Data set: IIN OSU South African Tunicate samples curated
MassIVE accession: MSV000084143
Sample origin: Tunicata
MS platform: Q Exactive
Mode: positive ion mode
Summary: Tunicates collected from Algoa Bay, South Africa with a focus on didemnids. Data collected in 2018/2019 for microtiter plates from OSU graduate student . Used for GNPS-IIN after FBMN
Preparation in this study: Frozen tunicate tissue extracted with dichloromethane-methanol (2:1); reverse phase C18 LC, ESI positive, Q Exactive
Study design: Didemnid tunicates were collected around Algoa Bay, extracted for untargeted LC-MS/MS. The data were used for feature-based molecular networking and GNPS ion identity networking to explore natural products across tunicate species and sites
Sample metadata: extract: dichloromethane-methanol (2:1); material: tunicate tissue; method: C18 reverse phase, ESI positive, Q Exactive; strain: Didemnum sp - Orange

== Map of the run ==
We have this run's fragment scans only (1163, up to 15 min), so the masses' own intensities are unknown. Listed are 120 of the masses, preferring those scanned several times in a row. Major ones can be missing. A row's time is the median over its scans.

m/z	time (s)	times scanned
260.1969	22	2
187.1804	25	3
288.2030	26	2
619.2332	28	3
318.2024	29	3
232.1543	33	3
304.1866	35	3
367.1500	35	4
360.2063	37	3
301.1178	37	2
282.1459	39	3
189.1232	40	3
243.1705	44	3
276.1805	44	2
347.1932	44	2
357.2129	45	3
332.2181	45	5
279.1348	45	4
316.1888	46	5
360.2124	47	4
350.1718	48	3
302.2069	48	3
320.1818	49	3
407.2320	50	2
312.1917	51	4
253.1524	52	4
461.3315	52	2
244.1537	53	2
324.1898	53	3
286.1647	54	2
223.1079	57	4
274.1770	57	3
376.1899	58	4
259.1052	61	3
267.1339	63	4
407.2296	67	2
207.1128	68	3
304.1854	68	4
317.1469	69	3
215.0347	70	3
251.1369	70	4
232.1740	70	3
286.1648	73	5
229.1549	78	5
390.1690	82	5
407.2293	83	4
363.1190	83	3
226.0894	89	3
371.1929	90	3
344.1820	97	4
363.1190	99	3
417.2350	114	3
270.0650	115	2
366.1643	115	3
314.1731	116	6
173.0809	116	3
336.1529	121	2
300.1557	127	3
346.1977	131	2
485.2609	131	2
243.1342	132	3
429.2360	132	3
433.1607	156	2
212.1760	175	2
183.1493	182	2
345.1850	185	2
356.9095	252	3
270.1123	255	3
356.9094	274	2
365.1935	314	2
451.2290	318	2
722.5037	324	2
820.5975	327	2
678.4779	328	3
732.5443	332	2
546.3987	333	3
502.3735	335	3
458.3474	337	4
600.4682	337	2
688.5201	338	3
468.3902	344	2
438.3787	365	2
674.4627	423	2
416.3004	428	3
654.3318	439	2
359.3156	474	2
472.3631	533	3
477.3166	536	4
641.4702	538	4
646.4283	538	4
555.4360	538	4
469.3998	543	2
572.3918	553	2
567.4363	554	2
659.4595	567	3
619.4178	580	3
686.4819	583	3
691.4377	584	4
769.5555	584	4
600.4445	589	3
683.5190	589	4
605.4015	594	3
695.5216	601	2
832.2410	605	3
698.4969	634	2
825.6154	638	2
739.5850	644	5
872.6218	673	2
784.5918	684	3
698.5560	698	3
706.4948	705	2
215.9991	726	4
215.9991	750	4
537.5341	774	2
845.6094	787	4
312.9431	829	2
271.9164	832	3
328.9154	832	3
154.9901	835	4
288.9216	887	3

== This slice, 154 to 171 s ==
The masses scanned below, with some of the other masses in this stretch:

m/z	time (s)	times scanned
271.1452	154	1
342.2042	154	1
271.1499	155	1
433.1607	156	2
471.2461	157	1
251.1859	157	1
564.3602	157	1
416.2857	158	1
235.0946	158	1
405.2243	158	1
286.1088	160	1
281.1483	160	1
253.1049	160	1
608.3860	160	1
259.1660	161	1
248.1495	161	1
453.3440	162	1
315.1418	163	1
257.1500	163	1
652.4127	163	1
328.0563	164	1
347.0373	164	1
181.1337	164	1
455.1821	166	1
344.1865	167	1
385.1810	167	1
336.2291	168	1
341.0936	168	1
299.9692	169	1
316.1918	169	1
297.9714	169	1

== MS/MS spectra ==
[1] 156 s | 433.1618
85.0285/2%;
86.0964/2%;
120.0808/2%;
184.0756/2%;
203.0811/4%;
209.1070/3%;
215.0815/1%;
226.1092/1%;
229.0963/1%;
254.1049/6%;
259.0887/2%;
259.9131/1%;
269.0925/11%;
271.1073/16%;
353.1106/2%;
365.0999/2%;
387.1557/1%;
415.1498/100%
Losses from the precursor: H2O to 415.1498, C6H10O5 to 271.1073. Tentative formulas, best first: C21H25N2O8+ 0.64; C22H29N2O3S2+ 0.09. If right, neutral C21H24N2O8, [M+H]+. Assuming C21H25N2O8+: fragments: 415.1498 C21H23N2O7+, 271.1073 C15H15N2O3+, 269.0925 C15H13N2O3+.

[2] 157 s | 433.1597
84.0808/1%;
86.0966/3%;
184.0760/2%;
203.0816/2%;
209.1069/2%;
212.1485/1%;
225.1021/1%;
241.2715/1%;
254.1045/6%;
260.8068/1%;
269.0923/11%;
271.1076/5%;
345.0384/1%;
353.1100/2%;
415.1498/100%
Tentative composition C17H31NaO9P+. This ion alone may not settle the call. Confidence 0.52.
Fragment ions:
- m/z 269.0923 C11H19NaO4P+
- m/z 271.1076 C11H21NaO4P+
- m/z 415.1498 C17H29NaO8P+

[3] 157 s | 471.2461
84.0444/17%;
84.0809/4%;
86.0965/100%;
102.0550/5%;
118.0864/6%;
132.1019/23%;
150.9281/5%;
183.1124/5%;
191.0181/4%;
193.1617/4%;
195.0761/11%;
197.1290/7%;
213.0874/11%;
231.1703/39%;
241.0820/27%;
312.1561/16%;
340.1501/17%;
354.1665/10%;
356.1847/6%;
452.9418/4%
Tentative composition C21H35N4O8+. Confidence 0.74.
Fragment ions:
- m/z 84.0444 C4H6NO+
- m/z 84.0809 C5H10N+
- m/z 86.0965 C5H12N+
- m/z 102.0550 C4H8NO2+
- m/z 118.0864 C5H12NO2+
- m/z 132.1019 C6H14NO2+
- m/z 183.1124 C9H15N2O2+
- m/z 195.0761 C9H11N2O3+
- m/z 197.1290 C10H17N2O2+
- m/z 213.0874 C9H13N2O4+
- m/z 231.1703 C11H23N2O3+
- m/z 241.0820 C10H13N2O5+
- m/z 312.1561 C14H22N3O5+
- m/z 340.1501 C15H22N3O6+
- m/z 354.1665 C16H24N3O6+

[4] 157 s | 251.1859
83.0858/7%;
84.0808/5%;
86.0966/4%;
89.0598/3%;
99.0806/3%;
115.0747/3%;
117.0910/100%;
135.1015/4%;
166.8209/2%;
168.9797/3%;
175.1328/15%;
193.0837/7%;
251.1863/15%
Ion C12H27O5+, likely [M+H]+ of C12H26O5; structure open. Confidence 0.97. Likely class: Organooxygen compounds.
Fragment ions:
- m/z 83.0858 C6H11+
- m/z 117.0910 C6H13O2+
- m/z 135.1015 C6H15O3+
- m/z 175.1328 C9H19O3+
- m/z 251.1863 precursor
Structure candidates for C12H26O5 [M+H]+, most likely first:
- CC(O)COCC(C)OC(C)COCC(C)O 29%
- Tetrapropylene glycol, CC(O)COC(C)COC(C)COC(C)CO 18%
- CC(O)COC(C)COCC(C)OCC(C)O 17%
- 1-[2-[2-(2-hydroxypropoxy)propoxy]propoxy]propan-2-ol, CC(O)COCC(C)OCC(C)OCC(C)O 9%
- 3-[3-[3-(3-hydroxypropoxy)propoxy]propoxy]propan-1-ol, OCCCOCCCOCCCOCCCO 9%
- none of these 18%

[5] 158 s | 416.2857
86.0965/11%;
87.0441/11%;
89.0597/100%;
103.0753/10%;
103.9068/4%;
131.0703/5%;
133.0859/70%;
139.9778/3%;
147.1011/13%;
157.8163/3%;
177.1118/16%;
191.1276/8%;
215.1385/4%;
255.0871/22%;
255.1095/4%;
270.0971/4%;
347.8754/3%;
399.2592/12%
Ion C18H42NO9+, likely [M+NH4]+ of C18H38O9; structure open. Confidence 0.96. Likely class: Organooxygen compounds.
Fragment ions:
- m/z 87.0441 C4H7O2+
- m/z 89.0597 C4H9O2+
- m/z 103.0753 C5H11O2+
- m/z 131.0703 C6H11O3+
- m/z 133.0859 C6H13O3+
- m/z 147.1011 C7H15O3+
- m/z 177.1118 C8H17O4+
- m/z 191.1276 C9H19O4+
- m/z 399.2592 C18H39O9+
Structure candidates for C18H38O9 [M+NH4]+, most likely first:
- CC(O)COC(C)COCCOCCOCCOCCOCCOCCO (in silico) 13%
- COCCOCCOCCOCCOCCOCCOCCOCCCO 5%
- COCCOCCOCCOCCOCCOCCOCCOCCOC 5%
- CC(CO)OCC(C)OCCOCCOCCOCCOCCOCCO (in silico) 3%
- none of these 74%

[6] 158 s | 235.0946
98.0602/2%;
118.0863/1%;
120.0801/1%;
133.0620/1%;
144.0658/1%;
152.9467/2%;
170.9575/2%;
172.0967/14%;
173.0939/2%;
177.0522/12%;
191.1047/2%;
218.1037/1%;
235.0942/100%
Tentative composition C11H16NaO4+. This ion alone may not settle the call.

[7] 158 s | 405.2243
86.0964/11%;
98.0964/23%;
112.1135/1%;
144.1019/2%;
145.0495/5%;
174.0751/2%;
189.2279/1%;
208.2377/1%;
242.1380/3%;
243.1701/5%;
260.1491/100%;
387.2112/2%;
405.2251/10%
By mass alone: 98.0964 C6H12N+, 86.0964 C5H12N+. Tentative formulas, best first: C18H33N2O8+ 0.37.

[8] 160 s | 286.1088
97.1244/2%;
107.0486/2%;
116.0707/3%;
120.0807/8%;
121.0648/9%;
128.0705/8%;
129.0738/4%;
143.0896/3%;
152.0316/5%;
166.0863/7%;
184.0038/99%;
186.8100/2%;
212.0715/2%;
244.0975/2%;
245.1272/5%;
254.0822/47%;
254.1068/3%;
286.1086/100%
Losses from the precursor: CH4O to 254.0822. By mass alone: 120.0807 C8H10N+. Tentative formulas, best first: C16H16NO4+ 0.32.

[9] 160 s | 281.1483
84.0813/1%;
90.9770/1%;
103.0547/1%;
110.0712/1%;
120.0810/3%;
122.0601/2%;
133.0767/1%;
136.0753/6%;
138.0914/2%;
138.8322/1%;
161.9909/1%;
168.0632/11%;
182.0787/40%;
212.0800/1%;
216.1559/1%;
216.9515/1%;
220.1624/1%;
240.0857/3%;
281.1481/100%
Ion C12H22N2NaO4+, likely [M+Na]+ of C12H22N2O4; structure open. Confidence 0.88. Likely class: Carboxylic acids and derivatives. This ion alone may not settle the call.
Fragment ions:
- m/z 120.0810 C8H10N+
- m/z 122.0601 C7H8NO+
- m/z 136.0753 C8H10NO+
- m/z 138.0914 C8H12NO+
- m/z 168.0632 C6H11NNaO3+
- m/z 182.0787 C7H13NNaO3+
- m/z 281.1481 precursor

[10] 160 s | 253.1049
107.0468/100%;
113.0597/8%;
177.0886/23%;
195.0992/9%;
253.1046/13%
Tentative composition C11H18NaO5+. Confidence 0.83.
Fragment ions:
- m/z 107.0468 C5H8NaO+
- m/z 113.0597 C6H9O2+
- m/z 177.0886 C9H14NaO2+
- m/z 195.0992 C9H16NaO3+
- m/z 253.1046 precursor

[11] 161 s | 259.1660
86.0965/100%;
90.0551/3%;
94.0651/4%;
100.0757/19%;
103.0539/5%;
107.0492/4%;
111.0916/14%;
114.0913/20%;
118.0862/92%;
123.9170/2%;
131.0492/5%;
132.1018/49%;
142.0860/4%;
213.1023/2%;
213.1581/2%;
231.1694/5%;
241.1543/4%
Elutes with scan 9, and together they fit one molecule, C12H22N2O4, as [M+Na]+ there and [M+H]+ here. The ion is then C12H23N2O4+.
Fragment ions:
- m/z 86.0965 C5H12N+
- m/z 100.0757 C5H10NO+
- m/z 103.0539 C8H7+
- m/z 111.0916 C6H11N2+
- m/z 114.0913 C6H12NO+
- m/z 118.0862 C5H12NO2+
- m/z 131.0492 C9H7O+
- m/z 132.1018 C6H14NO2+
- m/z 142.0860 C7H12NO2+
- m/z 231.1694 C11H23N2O3+

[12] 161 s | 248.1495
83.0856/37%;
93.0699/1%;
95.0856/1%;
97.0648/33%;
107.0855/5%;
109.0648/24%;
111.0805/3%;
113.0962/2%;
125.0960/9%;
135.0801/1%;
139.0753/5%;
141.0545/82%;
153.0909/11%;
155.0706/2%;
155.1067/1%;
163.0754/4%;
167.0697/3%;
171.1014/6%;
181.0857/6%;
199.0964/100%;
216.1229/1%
Ion C11H22NO5+, likely [M+NH4]+ of C11H18O5; structure open. Confidence 0.99.
Fragment ions:
- m/z 83.0856 C6H11+
- m/z 97.0648 C6H9O+
- m/z 107.0855 C8H11+
- m/z 109.0648 C7H9O+
- m/z 125.0960 C8H13O+
- m/z 139.0753 C8H11O2+
- m/z 153.0909 C9H13O2+
- m/z 163.0754 C10H11O2+
- m/z 171.1014 C9H15O3+
- m/z 181.0857 C10H13O3+
- m/z 199.0964 C10H15O4+

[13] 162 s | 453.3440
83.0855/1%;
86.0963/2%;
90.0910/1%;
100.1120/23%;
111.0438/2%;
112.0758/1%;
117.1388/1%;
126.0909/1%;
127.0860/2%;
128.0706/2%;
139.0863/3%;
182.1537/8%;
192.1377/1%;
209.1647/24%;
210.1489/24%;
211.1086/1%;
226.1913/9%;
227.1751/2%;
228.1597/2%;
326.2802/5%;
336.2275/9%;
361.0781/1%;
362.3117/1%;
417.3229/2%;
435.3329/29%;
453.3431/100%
The ion is C24H45N4O4+. Confidence 1.00. Likely class: Lactams.
Fragment ions:
- m/z 83.0855 C6H11+
- m/z 86.0963 C5H12N+
- m/z 100.1120 C6H14N+
- m/z 111.0438 C6H7O2+
- m/z 112.0758 C6H10NO+
- m/z 127.0860 C6H11N2O+
- m/z 128.0706 C6H10NO2+
- m/z 139.0863 C7H11N2O+
- m/z 182.1537 C11H20NO+
- m/z 209.1647 C12H21N2O+
- m/z 210.1489 C12H20NO2+
- m/z 211.1086 C10H15N2O3+
- m/z 226.1913 C12H24N3O+
- m/z 227.1751 C12H23N2O2+
- m/z 228.1597 C12H22NO3+
- m/z 326.2802 C18H36N3O2+
- m/z 336.2275 C18H30N3O3+
- m/z 417.3229 C24H41N4O2+
- m/z 435.3329 C24H43N4O3+
- m/z 453.3431 precursor

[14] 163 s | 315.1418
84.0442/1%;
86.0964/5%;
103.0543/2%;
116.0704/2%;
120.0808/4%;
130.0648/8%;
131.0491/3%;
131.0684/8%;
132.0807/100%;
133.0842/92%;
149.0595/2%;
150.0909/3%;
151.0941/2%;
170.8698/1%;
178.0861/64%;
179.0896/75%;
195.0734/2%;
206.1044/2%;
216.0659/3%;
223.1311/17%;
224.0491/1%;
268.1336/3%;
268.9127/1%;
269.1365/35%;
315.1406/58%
Losses from the precursor: CH2O2 to 269.1365. By mass alone: 132.0807 C9H10N+, 130.0648 C9H8N+.

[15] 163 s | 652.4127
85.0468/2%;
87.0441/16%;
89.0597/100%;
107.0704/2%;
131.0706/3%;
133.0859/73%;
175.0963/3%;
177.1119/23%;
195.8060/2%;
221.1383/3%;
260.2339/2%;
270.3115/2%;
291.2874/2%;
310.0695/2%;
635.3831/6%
C28H58O15, [M+NH4]+: HO-PEG14-OH or an isomer (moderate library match). OCCOCCOCCOCCOCCOCCOCCOCCOCCOCCOCCOCCOCCOCCO.
Fragment ions:
- m/z 87.0441 C4H7O2+
- m/z 89.0597 C4H9O2+
- m/z 131.0706 C6H11O3+
- m/z 133.0859 C6H13O3+
- m/z 175.0963 C8H15O4+
- m/z 177.1119 C8H17O4+
- m/z 221.1383 C10H21O5+

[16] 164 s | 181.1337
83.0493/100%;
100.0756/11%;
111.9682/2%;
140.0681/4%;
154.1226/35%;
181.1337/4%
The ion is C10H17N2O+. Confidence 1.00.
Fragment ions:
- m/z 83.0493 C5H7O+
- m/z 100.0756 C5H10NO+
- m/z 154.1226 C9H16NO+
- m/z 181.1337 precursor
Structure candidates for C10H16N2O [M+H]+, most likely first:
- CC(C)C(C#N)NC(=O)C1(C)CC1 13%
- N-[(1S)-1-cyano-2-methylpropyl]-2-methylbut-2-enamide, CC=C(C)C(=O)NC(C#N)C(C)C 3%
- none of these 84%

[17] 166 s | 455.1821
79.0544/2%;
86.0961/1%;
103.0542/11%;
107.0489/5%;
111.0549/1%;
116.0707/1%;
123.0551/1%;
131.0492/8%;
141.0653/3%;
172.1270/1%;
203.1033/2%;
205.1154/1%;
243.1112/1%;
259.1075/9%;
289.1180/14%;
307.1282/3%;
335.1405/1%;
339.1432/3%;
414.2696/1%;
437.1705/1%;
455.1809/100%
By mass alone: 141.0653 C6H9N2O2+, 116.0707 C5H10NO2+, 111.0549 C5H7N2O+, 103.0542 C8H7+, 86.0961 C5H12N+, 79.0544 C6H7+. Tentative formulas, best first: C24H27N2O7+ 0.44.

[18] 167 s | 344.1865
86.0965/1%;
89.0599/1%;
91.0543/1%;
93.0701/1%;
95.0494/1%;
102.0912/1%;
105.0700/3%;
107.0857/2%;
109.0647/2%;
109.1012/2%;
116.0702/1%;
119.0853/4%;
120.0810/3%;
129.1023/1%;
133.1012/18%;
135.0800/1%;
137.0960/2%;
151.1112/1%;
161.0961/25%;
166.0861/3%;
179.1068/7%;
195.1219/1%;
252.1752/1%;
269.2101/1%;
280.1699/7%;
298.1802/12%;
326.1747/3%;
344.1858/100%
The ion is C20H26NO4+. Confidence 0.99.
Fragment ions:
- m/z 91.0543 C7H7+
- m/z 95.0494 C6H7O+
- m/z 105.0700 C8H9+
- m/z 107.0857 C8H11+
- m/z 109.0647 C7H9O+
- m/z 109.1012 C8H13+
- m/z 119.0853 C9H11+
- m/z 120.0810 C8H10N+
- m/z 133.1012 C10H13+
- m/z 137.0960 C9H13O+
- m/z 151.1112 C10H15O+
- m/z 161.0961 C11H13O+
- m/z 166.0861 C9H12NO2+
- m/z 179.1068 C11H15O2+
- m/z 280.1699 C19H22NO+
- m/z 298.1802 C19H24NO2+
- m/z 326.1747 C20H24NO3+
- m/z 344.1858 precursor

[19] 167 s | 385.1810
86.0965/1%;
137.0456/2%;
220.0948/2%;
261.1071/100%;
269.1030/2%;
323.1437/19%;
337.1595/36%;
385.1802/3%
Tentative composition C13H26N6NaO6+. Confidence 0.67.
Fragment ions:
- m/z 323.1437 C11H20N6NaO4+
- m/z 337.1595 C12H22N6NaO4+
- m/z 385.1802 precursor
Structure candidates for C13H26N6O6 [M+Na]+, most likely first:
- COCN(COC)c1nc(N(CO)CO)nc(N(COC)COC)n1 32%
- COCN(CO)c1nc(N(CO)COC)nc(N(COC)COC)n1 12%
- none of these 56%

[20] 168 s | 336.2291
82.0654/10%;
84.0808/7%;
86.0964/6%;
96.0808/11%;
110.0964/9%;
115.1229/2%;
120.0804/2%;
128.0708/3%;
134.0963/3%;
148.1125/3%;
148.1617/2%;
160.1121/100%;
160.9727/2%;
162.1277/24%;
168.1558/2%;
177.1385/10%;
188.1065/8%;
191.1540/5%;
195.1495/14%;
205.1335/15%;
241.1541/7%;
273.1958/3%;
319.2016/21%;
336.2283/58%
Ion C18H30N3O3+, likely [M+H]+ of C18H29N3O3; structure open. Confidence 0.85.
Fragment ions:
- m/z 82.0654 C5H8N+
- m/z 84.0808 C5H10N+
- m/z 86.0964 C5H12N+
- m/z 96.0808 C6H10N+
- m/z 110.0964 C7H12N+
- m/z 160.1121 C11H14N+
- m/z 162.1277 C11H16N+
- m/z 177.1385 C11H17N2+
- m/z 188.1065 C12H14NO+
- m/z 191.1540 C12H19N2+
- m/z 195.1495 C11H19N2O+
- m/z 205.1335 C12H17N2O+
- m/z 241.1541 C12H21N2O3+
- m/z 319.2016 C18H27N2O3+
- m/z 336.2283 precursor

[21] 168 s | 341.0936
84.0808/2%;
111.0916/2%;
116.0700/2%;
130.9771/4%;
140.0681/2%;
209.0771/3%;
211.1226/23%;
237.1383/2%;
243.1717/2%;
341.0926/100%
By mass alone: 116.0700 C5H10NO2+, 111.0916 C6H11N2+, 84.0808 C5H10N+.

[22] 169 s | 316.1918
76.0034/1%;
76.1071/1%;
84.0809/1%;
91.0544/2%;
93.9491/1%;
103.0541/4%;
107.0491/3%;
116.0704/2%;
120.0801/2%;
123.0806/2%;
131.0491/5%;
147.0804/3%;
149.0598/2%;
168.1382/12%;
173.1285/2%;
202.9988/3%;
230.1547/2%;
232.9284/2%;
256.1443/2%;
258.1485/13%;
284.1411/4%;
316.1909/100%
Tentative composition C19H26NO3+. The call may need more than this one scan. Confidence 0.52.
Fragment ions:
- m/z 76.0034 CH2NO3+
- m/z 84.0809 C5H10N+
- m/z 91.0544 C7H7+
- m/z 103.0541 C8H7+
- m/z 107.0491 C7H7O+
- m/z 116.0704 C5H10NO2+
- m/z 120.0801 C8H10N+
- m/z 123.0806 C8H11O+
- m/z 131.0491 C9H7O+
- m/z 147.0804 C10H11O+
- m/z 149.0598 C9H9O2+
- m/z 168.1382 C10H18NO+
- m/z 230.1547 C15H20NO+
- m/z 256.1443 C17H20O2+•
- m/z 258.1485 C16H20NO2+
- m/z 284.1411 C18H20O3+•
- m/z 316.1909 precursor

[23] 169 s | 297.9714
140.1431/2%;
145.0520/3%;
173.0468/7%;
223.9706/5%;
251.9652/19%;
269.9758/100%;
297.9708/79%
Ion C11H9BrNO4+, likely [M+H]+ of C11H8BrNO4; structure open. Confidence 1.00. Likely class: Quinolines and derivatives.
Fragment ions:
- m/z 223.9706 C9H7BrNO+
- m/z 251.9652 C10H7BrNO2+
- m/z 269.9758 C10H9BrNO3+
- m/z 297.9708 precursor
Structure candidates for C11H8BrNO4 [M+H]+, most likely first:
- 5-bromo-8-methoxy-4-oxo-1H-quinoline-2-carboxylic acid, COc1ccc(Br)c2c(=O)cc(C(=O)O)[nH]c12 33%
- 8-bromo-5-methoxy-4-oxo-1H-quinoline-2-carboxylic acid, COc1ccc(Br)c2[nH]c(C(=O)O)cc(=O)c12 13%
- 6-bromo-4-hydroxy-8-methoxyquinoline-2-carboxylic acid, COc1cc(Br)cc2c(=O)cc(C(=O)O)[nH]c12 9%
- 8-bromo-6-methoxy-4-oxo-1H-quinoline-2-carboxylic acid, COc1cc(Br)c2[nH]c(C(=O)O)cc(=O)c2c1 5%
- Cc1ccc(O)c2[nH]c(C(=O)O)c(Br)c(=O)c12 4%
- none of these 36%

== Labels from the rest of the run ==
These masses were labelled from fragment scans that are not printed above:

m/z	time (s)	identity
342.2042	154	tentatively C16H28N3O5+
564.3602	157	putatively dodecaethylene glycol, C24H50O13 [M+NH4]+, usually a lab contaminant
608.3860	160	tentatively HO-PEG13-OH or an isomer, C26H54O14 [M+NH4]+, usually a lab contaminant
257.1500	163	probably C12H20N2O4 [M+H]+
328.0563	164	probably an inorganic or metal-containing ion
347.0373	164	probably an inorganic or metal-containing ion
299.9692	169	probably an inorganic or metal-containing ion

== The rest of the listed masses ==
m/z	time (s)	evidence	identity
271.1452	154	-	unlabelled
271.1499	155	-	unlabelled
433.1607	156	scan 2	tentatively C17H31NaO9P+
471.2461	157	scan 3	tentatively C21H35N4O8+
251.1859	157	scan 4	probably C12H26O5 [M+H]+
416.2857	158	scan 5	probably C18H38O9 [M+NH4]+
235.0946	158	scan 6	tentatively C11H16NaO4+
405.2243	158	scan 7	unlabelled
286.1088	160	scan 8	unlabelled
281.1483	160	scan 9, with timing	probably [M+Na]+ of the molecule that gives 259.1660 (C12H22N2O4)
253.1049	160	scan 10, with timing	probably [M+Na]+ of the molecule that gives 248.1495 (C11H18O5)
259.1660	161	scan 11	probably C12H22N2O4 [M+H]+
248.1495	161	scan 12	probably C11H18O5 [M+NH4]+
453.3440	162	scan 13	C24H45N4O4+
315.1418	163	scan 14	unlabelled
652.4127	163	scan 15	tentatively HO-PEG14-OH or an isomer, C28H58O15 [M+NH4]+, usually a lab contaminant
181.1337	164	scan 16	C10H17N2O+
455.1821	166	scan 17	unlabelled
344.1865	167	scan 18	C20H26NO4+
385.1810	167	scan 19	tentatively C13H26N6NaO6+
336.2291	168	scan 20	probably C18H29N3O3 [M+H]+
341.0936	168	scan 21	unlabelled
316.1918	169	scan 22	tentatively C19H26NO3+
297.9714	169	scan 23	probably C11H8BrNO4 [M+H]+

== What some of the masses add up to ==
- At 161 s, 2 masses probably come from one molecule, C12H22N2O4: 259.1660 [M+H]+ and 281.1483 [M+Na]+.
- At 161 s, 2 masses probably come from one molecule, C11H18O5: 248.1495 [M+NH4]+ and 253.1049 [M+Na]+.